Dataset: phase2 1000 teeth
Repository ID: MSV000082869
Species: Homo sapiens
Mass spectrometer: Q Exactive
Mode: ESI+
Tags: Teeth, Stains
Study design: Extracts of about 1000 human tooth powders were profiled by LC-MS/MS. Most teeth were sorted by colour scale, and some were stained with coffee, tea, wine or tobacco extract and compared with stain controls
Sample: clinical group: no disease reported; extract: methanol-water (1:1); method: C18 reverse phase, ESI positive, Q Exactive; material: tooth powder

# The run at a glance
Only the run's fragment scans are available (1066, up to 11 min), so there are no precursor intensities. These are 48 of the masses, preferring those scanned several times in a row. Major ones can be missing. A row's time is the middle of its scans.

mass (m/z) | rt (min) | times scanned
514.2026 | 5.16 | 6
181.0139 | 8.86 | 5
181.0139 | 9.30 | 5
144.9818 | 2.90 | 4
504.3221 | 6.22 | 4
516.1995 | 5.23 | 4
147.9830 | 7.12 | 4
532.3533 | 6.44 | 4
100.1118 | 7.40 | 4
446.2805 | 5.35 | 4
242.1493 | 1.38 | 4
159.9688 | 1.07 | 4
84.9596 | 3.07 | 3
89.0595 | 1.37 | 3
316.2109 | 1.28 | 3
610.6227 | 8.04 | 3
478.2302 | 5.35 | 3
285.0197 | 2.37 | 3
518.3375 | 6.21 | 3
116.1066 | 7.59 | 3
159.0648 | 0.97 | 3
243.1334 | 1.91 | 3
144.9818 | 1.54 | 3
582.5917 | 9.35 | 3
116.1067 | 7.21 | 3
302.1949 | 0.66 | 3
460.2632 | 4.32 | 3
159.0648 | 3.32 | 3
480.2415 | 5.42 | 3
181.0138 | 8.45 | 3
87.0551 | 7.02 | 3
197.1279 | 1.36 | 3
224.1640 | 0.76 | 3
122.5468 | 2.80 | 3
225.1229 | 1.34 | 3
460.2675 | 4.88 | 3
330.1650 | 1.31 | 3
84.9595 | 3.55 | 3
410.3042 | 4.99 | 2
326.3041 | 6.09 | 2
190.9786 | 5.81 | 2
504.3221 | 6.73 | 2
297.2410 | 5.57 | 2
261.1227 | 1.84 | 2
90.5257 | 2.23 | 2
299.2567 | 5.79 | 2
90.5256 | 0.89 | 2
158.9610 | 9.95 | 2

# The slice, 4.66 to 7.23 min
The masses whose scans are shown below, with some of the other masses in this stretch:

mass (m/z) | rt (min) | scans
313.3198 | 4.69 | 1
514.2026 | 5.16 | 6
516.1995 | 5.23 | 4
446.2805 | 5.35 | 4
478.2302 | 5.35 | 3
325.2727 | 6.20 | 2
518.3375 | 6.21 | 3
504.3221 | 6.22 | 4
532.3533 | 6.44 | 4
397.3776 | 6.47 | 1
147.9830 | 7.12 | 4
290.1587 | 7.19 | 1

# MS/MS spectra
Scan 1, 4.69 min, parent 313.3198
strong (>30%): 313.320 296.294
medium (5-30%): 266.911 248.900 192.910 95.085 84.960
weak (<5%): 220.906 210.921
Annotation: Ion formula C19H41N2O+; adduct and structure open. This scan alone may not settle the call. (p = 0.94).
Peak formulas, by exact mass: 313.320: C19H41N2O+ precursor; 296.294: C19H38NO+; 95.085: C7H11+

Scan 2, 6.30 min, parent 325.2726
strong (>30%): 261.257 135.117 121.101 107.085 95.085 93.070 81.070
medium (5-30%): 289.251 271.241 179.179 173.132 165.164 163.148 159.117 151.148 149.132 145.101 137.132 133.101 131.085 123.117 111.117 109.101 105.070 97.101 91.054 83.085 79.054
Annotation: C20H37O3+; most likely C20H38O4 as [M+H-H2O]+. No structure assigned. (p = 0.81).
Peak formulas, by exact mass: 289.251: C20H33O+; 271.241: C20H31+; 261.257: C19H33+; 179.179: C13H23+; 173.132: C13H17+; 165.164: C12H21+; 163.148: C12H19+; 159.117: C12H15+; 151.148: C11H19+; 149.132: C11H17+; 145.101: C11H13+; 137.132: C10H17+; 135.117: C10H15+; 133.101: C10H13+; 131.085: C10H11+; 123.117: C9H15+; 121.101: C9H13+; 111.117: C8H15+; 109.101: C8H13+; 107.085: C8H11+; 105.070: C8H9+; 97.101: C7H13+; 95.085: C7H11+; 93.070: C7H9+; 91.054: C7H7+; 83.085: C6H11+; 81.070: C6H9+; 79.054: C6H7+

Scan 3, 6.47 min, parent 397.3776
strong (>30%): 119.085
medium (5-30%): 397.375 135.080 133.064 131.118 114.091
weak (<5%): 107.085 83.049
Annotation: Low-mass fragments fit 131.118 C6H15N2O+, 119.085 C9H11+, 114.091 C6H12NO+. Formula candidates: C24H49N2O2+, score 0.45. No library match.

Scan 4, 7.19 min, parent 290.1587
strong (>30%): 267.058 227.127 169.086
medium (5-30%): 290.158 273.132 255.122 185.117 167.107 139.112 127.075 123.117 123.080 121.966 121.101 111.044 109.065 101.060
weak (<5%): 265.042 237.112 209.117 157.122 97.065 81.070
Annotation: C13H24NO6+; most likely C13H20O6 as [M+NH4]+. No structure assigned. (p = 0.90).
Peak formulas, by exact mass: 290.158: C13H24NO6+ precursor; 273.132: C13H21O6+; 255.122: C13H19O5+; 227.127: C12H19O4+; 209.117: C12H17O3+; 185.117: C10H17O3+; 169.086: C9H13O3+; 167.107: C10H15O2+; 157.122: C9H17O2+; 139.112: C9H15O+; 127.075: C7H11O2+; 123.117: C9H15+; 123.080: C8H11O+; 121.101: C9H13+; 111.044: C6H7O2+; 109.065: C7H9O+; 101.060: C5H9O2+
Ranked candidates for C13H20O6 [M+NH4]+: 6,8-dioxotridecanedioic acid, O=C(O)CCCCC(=O)CC(=O)CCCCC(=O)O: 5%; CCC1CC(=O)OC(C)CC(=O)OC(C)CC(=O)O1: 3%; CC(C)(CC(=O)CC(=O)CC(C)(C)C(=O)O)C(=O)O (in silico): 3%; something else: 89%

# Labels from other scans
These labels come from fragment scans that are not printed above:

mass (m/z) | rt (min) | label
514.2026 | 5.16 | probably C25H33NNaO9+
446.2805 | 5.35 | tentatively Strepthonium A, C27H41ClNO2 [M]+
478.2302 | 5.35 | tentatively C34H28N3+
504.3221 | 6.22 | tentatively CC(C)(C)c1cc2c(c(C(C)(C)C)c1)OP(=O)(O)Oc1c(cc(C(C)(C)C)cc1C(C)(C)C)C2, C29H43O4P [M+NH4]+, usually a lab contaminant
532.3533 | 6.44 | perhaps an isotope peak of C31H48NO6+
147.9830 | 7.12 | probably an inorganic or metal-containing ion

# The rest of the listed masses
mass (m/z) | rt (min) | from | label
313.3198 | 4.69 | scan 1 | probably C19H41N2O+
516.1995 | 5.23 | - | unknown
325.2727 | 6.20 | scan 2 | probably C20H38O4 [M+H-H2O]+
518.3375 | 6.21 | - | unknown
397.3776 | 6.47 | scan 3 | unknown
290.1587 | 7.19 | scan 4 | probably C13H20O6 [M+NH4]+